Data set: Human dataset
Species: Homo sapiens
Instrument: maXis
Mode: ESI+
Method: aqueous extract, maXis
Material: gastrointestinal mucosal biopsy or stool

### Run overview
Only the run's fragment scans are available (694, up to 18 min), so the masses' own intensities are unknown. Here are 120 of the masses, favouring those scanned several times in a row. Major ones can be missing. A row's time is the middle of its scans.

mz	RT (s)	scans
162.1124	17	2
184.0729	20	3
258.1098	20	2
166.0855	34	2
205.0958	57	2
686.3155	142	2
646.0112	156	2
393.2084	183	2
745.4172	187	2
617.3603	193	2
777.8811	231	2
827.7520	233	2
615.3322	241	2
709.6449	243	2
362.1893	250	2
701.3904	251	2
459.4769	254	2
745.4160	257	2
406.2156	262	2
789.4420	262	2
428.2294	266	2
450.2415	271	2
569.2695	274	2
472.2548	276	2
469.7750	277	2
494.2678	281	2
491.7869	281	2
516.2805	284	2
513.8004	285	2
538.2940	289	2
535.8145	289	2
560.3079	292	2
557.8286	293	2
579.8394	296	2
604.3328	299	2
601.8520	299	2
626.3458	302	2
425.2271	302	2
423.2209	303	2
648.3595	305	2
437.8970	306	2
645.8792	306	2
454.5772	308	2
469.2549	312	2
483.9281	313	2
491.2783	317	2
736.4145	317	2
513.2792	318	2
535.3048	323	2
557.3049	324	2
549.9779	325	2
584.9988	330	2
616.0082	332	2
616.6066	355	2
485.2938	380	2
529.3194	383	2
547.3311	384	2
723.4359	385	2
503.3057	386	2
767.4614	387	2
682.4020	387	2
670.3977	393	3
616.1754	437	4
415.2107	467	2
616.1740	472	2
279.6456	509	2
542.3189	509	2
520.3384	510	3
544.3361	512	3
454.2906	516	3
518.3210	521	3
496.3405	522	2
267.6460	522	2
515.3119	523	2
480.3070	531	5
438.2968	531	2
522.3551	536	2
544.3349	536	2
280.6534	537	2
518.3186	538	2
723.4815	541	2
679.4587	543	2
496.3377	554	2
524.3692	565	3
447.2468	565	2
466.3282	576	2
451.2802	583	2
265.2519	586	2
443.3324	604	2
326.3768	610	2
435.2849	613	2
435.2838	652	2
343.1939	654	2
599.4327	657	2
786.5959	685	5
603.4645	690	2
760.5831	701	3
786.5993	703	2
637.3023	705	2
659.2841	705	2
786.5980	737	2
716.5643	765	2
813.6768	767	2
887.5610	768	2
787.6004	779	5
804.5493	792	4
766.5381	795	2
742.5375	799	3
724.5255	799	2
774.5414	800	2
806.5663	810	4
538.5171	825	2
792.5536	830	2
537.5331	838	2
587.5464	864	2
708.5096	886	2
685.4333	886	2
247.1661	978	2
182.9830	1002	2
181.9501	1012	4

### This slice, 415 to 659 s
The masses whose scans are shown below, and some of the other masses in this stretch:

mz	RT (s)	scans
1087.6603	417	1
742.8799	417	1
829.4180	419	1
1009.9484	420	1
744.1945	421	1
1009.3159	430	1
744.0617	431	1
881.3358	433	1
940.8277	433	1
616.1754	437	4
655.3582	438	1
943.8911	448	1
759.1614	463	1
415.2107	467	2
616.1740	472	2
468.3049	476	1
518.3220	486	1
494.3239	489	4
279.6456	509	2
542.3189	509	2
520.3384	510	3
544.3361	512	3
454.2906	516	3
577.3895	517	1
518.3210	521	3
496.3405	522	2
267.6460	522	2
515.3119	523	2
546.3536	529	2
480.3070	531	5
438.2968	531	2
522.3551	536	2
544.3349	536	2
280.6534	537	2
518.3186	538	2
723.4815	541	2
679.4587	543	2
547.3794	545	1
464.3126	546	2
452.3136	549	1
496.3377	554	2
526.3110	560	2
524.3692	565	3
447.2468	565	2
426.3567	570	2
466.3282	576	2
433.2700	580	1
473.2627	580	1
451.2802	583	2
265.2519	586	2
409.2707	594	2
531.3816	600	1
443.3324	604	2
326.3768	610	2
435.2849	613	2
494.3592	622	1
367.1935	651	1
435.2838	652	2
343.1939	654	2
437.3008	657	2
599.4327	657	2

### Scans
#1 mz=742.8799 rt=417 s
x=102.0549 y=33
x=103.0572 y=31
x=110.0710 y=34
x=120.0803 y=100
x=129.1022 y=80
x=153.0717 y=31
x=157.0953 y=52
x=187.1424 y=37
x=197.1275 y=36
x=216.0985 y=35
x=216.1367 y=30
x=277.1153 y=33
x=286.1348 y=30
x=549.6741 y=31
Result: By mass alone: 120.0803 C8H10N+, 102.0549 C4H8NO2+.

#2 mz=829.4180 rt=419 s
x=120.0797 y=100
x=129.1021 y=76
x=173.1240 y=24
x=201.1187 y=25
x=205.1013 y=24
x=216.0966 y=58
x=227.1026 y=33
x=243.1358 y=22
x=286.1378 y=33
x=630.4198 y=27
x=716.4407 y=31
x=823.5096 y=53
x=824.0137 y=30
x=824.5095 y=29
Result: No annotation.

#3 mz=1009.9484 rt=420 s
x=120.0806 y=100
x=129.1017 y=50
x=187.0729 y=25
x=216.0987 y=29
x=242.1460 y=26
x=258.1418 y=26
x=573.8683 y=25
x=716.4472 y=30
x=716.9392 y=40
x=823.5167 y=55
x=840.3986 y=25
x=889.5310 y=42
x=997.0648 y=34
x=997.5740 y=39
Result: By mass alone: 120.0806 C8H10N+.

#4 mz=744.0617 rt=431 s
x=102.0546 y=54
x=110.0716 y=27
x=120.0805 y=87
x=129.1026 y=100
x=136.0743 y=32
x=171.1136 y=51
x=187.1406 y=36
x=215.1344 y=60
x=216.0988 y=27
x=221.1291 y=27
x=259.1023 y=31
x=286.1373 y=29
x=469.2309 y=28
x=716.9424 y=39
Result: By mass alone: 120.0805 C8H10N+, 102.0546 C4H8NO2+.

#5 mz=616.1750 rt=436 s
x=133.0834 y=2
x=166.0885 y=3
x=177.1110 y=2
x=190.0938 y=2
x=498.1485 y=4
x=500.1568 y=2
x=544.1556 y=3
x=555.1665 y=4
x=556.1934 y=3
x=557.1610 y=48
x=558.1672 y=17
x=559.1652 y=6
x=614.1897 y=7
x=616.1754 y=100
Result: Ranked ion formulas (unconfirmed): C30H29F3N3O6S+ 0.27.

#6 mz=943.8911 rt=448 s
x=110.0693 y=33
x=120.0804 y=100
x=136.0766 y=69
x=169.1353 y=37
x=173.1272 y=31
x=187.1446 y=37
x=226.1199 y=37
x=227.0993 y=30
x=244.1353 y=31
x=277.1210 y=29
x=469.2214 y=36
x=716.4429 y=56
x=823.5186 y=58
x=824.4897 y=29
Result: By mass alone: 120.0804 C8H10N+.

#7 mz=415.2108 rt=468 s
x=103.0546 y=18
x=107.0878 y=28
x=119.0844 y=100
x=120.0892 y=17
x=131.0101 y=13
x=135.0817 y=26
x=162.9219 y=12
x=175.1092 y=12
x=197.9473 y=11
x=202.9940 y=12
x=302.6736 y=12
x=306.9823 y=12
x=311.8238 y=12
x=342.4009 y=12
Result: The ion is C24H31O6+. This scan alone may not settle the call. Some main peaks are unassigned, so the spectrum may be mixed.

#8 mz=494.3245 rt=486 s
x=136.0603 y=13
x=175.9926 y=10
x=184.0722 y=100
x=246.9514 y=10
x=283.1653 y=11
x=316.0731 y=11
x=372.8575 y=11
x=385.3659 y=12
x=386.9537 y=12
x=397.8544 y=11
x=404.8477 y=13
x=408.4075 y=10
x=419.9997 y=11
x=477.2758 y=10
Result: Tentatively the lipid LPC 16:1 (C24H48NO7P, [M+H]+). Confidence 0.56.
Peak formulas, by exact mass:
  283.1653 C12H28O5P+
  184.0722 C5H15NO4P+
  136.0603 C4H10NO4+

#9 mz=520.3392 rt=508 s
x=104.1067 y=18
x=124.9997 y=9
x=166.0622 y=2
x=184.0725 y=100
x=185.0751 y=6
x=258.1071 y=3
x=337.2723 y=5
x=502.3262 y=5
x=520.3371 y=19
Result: LPC 18:2, C26H50NO7P, [M+H]+; lysophosphatidylcholine by its class-specific fragments. Double-bond position and branching are not determined.
Peak formulas, by exact mass:
  520.3371 C26H51NO7P+ (precursor)
  502.3262 C26H49NO6P+ (loss of H2O)
  337.2723 C21H37O3+
  184.0725 C5H15NO4P+
  124.9997 C2H6O4P+
  104.1067 C5H14NO+

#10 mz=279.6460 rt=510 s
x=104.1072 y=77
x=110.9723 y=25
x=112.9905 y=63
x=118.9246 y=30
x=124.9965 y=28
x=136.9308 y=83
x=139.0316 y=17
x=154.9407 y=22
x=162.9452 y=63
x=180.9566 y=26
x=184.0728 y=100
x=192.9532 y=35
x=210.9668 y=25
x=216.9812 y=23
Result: Unknown.

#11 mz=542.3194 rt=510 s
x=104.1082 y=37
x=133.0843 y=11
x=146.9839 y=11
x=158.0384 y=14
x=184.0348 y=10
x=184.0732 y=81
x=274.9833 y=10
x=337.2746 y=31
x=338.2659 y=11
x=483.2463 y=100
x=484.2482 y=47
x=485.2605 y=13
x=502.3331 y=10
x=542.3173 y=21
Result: Comes out with scan 9, and the two masses fit one molecule, C26H50NO7P, as [M+H]+ there and [M+Na]+ here. Tentatively the lipid LPC 18:2 (C26H50NO7P, [M+Na]+). Confidence 0.58.
Peak formulas, by exact mass:
  542.3173 C26H50NNaO7P+ (precursor)
  485.2605 C23H43NaO7P+ (loss of C3H7N)
  483.2463 C23H41NaO7P+ (loss of C3H9N)
  337.2746 C21H37O3+
  146.9839 C4H4O4P+

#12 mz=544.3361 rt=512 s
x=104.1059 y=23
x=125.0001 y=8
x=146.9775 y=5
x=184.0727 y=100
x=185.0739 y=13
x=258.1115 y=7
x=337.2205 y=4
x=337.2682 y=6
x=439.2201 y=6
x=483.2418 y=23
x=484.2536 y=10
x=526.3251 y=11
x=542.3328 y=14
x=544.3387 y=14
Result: Tentatively the lipid LPC 20:4 (C28H50NO7P, [M+H]+). Confidence 0.54.
Peak formulas, by exact mass:
  526.3251 C28H49NO6P+ (loss of H2O)
  184.0727 C5H15NO4P+
  125.0001 C2H6O4P+
  104.1059 C5H14NO+

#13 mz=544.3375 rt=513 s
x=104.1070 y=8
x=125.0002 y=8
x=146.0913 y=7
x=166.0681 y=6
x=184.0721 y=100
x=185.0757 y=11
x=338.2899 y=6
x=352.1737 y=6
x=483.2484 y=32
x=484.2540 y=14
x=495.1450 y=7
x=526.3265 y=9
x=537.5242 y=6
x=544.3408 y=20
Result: Likely formula C28H50NO7P ([M+H]+, ion C28H51NO7P+). Confidence 0.81. Likely class: Glycerophospholipids.
Peak formulas, by exact mass:
  544.3408 C28H51NO7P+ (precursor)
  526.3265 C28H49NO6P+ (loss of H2O)
  184.0721 C5H15NO4P+
  125.0002 C2H6O4P+
  104.1070 C5H14NO+

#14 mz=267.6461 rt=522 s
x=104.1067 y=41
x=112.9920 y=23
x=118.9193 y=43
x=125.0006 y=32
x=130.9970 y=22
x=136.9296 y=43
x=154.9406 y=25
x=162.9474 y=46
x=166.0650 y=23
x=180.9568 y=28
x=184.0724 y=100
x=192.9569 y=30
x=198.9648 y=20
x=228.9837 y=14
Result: Reads as inorganic or metal-containing ion. This scan alone may not settle the call. Confidence 0.78.

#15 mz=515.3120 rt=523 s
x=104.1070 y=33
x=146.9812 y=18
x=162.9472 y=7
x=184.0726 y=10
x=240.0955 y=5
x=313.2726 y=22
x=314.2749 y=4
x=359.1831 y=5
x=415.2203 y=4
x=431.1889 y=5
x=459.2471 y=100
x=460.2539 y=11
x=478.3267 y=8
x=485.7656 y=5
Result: Precursor loses C4H8 to 459.2471. By mass alone: 104.1070 C5H14NO+.

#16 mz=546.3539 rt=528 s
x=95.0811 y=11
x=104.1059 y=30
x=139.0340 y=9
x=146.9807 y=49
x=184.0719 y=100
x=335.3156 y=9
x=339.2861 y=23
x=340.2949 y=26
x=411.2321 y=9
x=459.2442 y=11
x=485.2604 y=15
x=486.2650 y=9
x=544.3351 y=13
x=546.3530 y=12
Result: Tentatively the lipid LPC 20:3 (C28H52NO7P, [M+H]+). Confidence 0.58.
Peak formulas, by exact mass:
  546.3530 C28H53NO7P+ (precursor)
  339.2861 C21H39O3+
  184.0719 C5H15NO4P+
  104.1059 C5H14NO+

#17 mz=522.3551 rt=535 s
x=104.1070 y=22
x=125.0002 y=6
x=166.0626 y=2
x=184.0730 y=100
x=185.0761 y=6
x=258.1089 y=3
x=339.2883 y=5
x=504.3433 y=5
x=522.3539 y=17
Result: Level 3: LPC 18:1 | C26H52NO7P | [M+H]+. The chain is known only by its carbons and double bonds.
Peak formulas, by exact mass:
  522.3539 C26H53NO7P+ (precursor)
  504.3433 C26H51NO6P+ (loss of H2O)
  339.2883 C21H39O3+
  184.0730 C5H15NO4P+
  125.0002 C2H6O4P+
  104.1070 C5H14NO+

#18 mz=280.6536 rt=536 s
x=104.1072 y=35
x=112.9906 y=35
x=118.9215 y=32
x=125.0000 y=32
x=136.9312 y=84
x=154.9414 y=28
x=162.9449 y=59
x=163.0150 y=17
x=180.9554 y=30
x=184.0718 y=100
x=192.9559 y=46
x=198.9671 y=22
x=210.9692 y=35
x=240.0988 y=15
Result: Reads as inorganic or metal-containing ion. Confidence 0.80.

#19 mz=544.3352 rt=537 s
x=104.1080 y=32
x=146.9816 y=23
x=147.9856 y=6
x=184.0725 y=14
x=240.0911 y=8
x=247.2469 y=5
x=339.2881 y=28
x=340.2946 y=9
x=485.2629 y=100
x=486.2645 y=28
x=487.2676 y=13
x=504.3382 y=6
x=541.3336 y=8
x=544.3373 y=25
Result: Comes out with scan 17, and together they fit one molecule, C26H52NO7P, as [M+H]+ there and [M+Na]+ here. The ion is then C26H52NNaO7P+.
Peak formulas, by exact mass:
  544.3373 C26H52NNaO7P+ (precursor)
  485.2629 C23H43NaO7P+ (loss of C3H9N)
  146.9816 C2H5NaO4P+
  104.1080 C5H14NO+

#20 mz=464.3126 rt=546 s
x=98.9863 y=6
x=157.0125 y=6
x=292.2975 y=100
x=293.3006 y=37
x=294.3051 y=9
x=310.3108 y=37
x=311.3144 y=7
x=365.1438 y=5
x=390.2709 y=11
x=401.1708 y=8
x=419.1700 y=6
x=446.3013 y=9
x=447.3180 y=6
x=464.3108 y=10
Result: The ion is C23H47NO6P+. This scan alone may not settle the call. Confidence 0.97.
Peak formulas, by exact mass:
  464.3108 C23H47NO6P+ (precursor)
  446.3013 C23H45NO5P+ (loss of H2O)
  310.3108 C20H40NO+
  292.2975 C20H38N+

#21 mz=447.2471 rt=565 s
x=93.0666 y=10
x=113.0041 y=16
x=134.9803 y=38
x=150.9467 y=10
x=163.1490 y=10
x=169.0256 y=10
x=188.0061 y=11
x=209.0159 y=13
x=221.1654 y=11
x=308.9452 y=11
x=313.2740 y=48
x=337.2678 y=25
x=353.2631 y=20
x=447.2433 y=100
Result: The ion is C20H41NaO7P+. This scan alone may not settle the call.

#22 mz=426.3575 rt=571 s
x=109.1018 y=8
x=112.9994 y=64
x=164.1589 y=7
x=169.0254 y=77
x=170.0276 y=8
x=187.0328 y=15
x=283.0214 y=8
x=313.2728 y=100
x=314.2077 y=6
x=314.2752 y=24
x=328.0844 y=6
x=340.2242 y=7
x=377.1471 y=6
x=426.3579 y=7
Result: The ion is C25H48NO4+. This scan alone may not settle the call. Some main peaks are unassigned, so the spectrum may be mixed.

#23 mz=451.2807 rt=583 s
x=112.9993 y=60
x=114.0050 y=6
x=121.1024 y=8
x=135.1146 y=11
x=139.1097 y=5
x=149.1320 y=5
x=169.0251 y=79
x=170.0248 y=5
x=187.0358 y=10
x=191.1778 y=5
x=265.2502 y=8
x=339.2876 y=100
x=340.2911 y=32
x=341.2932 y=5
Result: Tentatively CCCCCCCCC=CCCCCCCCC(=O)OCC(O)COP(=O)(O)OC or a related isomer (C22H43O7P, [M+H]+). Confidence 0.52. Likely class: Glycerophospholipids.
Peak formulas, by exact mass:
  339.2876 C21H39O3+
  265.2502 C18H33O+
  191.1778 C14H23+
  187.0358 C4H12O6P+
  169.0251 C4H10O5P+
  149.1320 C11H17+
  112.9993 CH6O4P+

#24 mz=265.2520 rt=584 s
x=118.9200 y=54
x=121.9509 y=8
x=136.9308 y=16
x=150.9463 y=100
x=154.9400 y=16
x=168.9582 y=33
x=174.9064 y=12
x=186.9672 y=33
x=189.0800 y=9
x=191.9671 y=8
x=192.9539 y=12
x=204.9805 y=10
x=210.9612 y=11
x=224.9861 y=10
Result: Tentative composition C18H33O+. This scan alone may not settle the call. Some main peaks are unassigned, so the spectrum may be mixed.

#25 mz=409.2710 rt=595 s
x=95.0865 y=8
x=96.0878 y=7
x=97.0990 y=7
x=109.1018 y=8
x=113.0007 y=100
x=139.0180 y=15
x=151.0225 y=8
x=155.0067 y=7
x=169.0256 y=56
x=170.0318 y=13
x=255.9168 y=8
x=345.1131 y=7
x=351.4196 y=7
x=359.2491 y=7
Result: By mass alone: 109.1018 C8H13+, 95.0865 C7H11+.

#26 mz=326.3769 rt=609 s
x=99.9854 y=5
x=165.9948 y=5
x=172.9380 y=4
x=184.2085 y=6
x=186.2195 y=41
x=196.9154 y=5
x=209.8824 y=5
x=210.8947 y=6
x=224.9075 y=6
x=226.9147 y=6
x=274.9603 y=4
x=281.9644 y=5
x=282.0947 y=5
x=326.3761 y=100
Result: Tentatively Didecyl-dimethylammonium, CCCCCCCCCC[N+](C)(C)CCCCCCCCCC or a related isomer (C22H48N, [M]+).

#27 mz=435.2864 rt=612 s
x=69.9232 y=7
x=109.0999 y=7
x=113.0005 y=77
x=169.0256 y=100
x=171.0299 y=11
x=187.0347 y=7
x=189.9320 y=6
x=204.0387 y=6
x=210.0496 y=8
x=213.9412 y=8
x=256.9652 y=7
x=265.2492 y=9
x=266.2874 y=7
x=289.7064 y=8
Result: Tentative composition C22H44O6P+. Confidence 0.56.
Peak formulas, by exact mass:
  187.0347 C4H12O6P+
  169.0256 C4H10O5P+
  113.0005 CH6O4P+
  109.0999 C8H13+
Candidates, with the chance of each:
  CCCCCCCCCCCCCCCCCC(=O)OCC(O)COP(=O)(O)OC as [M+H-H2O]+, p=0.21
  (4-octadecanoyloxy-3-oxobutyl)phosphonic acid, CCCCCCCCCCCCCCCCCC(=O)OCC(=O)CCP(=O)(O)O as [M+H]+, p=0.08
  none of these, p=0.71

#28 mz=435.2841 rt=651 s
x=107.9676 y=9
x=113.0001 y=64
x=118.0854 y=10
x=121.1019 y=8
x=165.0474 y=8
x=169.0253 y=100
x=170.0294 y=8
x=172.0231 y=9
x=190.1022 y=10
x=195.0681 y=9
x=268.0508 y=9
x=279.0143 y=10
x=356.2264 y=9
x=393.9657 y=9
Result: Likely formula C22H43O6P ([M+H]+, ion C22H44O6P+). This scan alone may not settle the call. Confidence 0.87.
Peak formulas, by exact mass:
  169.0253 C4H10O5P+
  121.1019 C9H13+
  113.0001 CH6O4P+
Candidates for C22H43O6P [M+H]+, with the chance of each:
  CCCCCCCCC=CCCCCCCC=COCC(O)COP(=O)(O)OC (in silico), p=0.12
  none of these, p=0.88

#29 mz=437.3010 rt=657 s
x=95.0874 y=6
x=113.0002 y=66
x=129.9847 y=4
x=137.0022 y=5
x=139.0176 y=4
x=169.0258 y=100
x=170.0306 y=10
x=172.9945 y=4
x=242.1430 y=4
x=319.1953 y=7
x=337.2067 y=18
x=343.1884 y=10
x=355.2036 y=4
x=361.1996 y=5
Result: Tentative composition C22H46O6P+. Confidence 0.69.
Peak formulas, by exact mass:
  169.0258 C4H10O5P+
  113.0002 CH6O4P+
Candidates for C22H45O6P [M+H]+, with the chance of each:
  2-[2-[(Z)-octadec-9-enoxy]ethoxy]ethyl dihydrogen phosphate, CCCCCCCCC=CCCCCCCCCOCCOCCOP(=O)(O)O, p=0.10
  CCCCCCCCC=CCCCCCCCCOC(C(CO)OC)P(=O)(O)O, p=0.03
  none of these, p=0.87

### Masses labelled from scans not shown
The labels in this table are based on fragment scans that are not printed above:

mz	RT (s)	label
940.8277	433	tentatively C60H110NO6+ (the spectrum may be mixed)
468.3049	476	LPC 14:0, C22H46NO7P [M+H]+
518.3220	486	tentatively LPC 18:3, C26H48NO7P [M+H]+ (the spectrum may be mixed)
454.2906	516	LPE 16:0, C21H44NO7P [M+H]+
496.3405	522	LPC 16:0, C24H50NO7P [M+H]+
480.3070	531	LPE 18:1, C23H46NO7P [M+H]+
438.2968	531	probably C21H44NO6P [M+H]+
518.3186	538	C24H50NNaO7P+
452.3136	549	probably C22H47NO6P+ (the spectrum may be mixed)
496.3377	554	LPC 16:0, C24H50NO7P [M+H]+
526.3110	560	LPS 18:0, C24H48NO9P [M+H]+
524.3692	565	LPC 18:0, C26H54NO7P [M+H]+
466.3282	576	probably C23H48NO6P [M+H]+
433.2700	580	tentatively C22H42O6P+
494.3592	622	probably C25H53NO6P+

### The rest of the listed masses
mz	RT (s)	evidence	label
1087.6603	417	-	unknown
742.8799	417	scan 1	unknown
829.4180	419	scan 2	unknown
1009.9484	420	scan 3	unknown
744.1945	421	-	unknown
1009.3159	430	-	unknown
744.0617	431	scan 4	unknown
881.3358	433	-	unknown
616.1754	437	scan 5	unknown
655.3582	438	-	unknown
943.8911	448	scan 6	unknown
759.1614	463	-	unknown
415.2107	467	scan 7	probably C24H31O6+ (the spectrum may be mixed)
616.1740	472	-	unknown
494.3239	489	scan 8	tentatively LPC 16:1, C24H48NO7P [M+H]+
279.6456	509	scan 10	unknown
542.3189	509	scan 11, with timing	probably [M+Na]+ of the molecule that gives 520.3384 (LPC 18:2)
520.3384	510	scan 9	LPC 18:2, C26H50NO7P [M+H]+
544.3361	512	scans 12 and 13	tentatively LPC 20:4, C28H50NO7P [M+H]+
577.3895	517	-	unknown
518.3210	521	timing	probably [M+Na]+ of the molecule that gives 496.3405 (LPC 16:0)
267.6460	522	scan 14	probably an inorganic or metal-containing ion
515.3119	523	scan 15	unknown
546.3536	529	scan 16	tentatively LPC 20:3, C28H52NO7P [M+H]+
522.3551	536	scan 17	LPC 18:1, C26H52NO7P [M+H]+
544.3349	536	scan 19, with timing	probably [M+Na]+ of the molecule that gives 522.3551 (LPC 18:1)
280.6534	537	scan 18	probably an inorganic or metal-containing ion
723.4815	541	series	probably an ethoxylated polymer, in a series 44.026 Da apart in neutral mass
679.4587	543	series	probably an ethoxylated polymer, in a series 44.026 Da apart in neutral mass
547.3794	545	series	probably an ethoxylated polymer, in a series 44.026 Da apart in neutral mass
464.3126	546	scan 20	probably C23H47NO6P+
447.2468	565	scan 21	probably C20H41NaO7P+
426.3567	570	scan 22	probably C25H48NO4+ (the spectrum may be mixed)
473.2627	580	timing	probably [M+Na]+ of the molecule that gives 451.2802 (tentatively CCCCCCCCC=CCCCCCCCC(=O)OCC(O)COP(=O)(O)OC or an isomer)
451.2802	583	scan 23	tentatively CCCCCCCCC=CCCCCCCCC(=O)OCC(O)COP(=O)(O)OC or an isomer, C22H43O7P [M+H]+
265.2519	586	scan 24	tentatively C18H33O+ (the spectrum may be mixed)
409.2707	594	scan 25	unknown
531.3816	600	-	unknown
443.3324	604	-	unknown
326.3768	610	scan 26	tentatively Didecyl-dimethylammonium or an isomer, C22H48N [M]+, usually a lab contaminant
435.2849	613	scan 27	tentatively C22H44O6P+
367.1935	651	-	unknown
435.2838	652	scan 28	probably C22H43O6P [M+H]+
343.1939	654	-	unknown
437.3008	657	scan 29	tentatively C22H46O6P+
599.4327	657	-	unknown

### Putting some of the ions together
- At 510 s, 2 masses probably come from one molecule, LPC 18:2 (C26H50NO7P): 520.3384 [M+H]+ and 542.3189 [M+Na]+.
- At 522 s, 2 masses probably come from one molecule, LPC 16:0 (C24H50NO7P): 496.3405 [M+H]+ and 518.3210 [M+Na]+.
- At 536 s, 2 masses probably come from one molecule, LPC 18:1 (C26H52NO7P): 522.3551 [M+H]+ and 544.3349 [M+Na]+.
- At 583 s, 2 masses probably come from one molecule, tentatively CCCCCCCCC=CCCCCCCCC(=O)OCC(O)COP(=O)(O)OC or an isomer (C22H43O7P): 451.2802 [M+H]+ and 473.2627 [M+Na]+.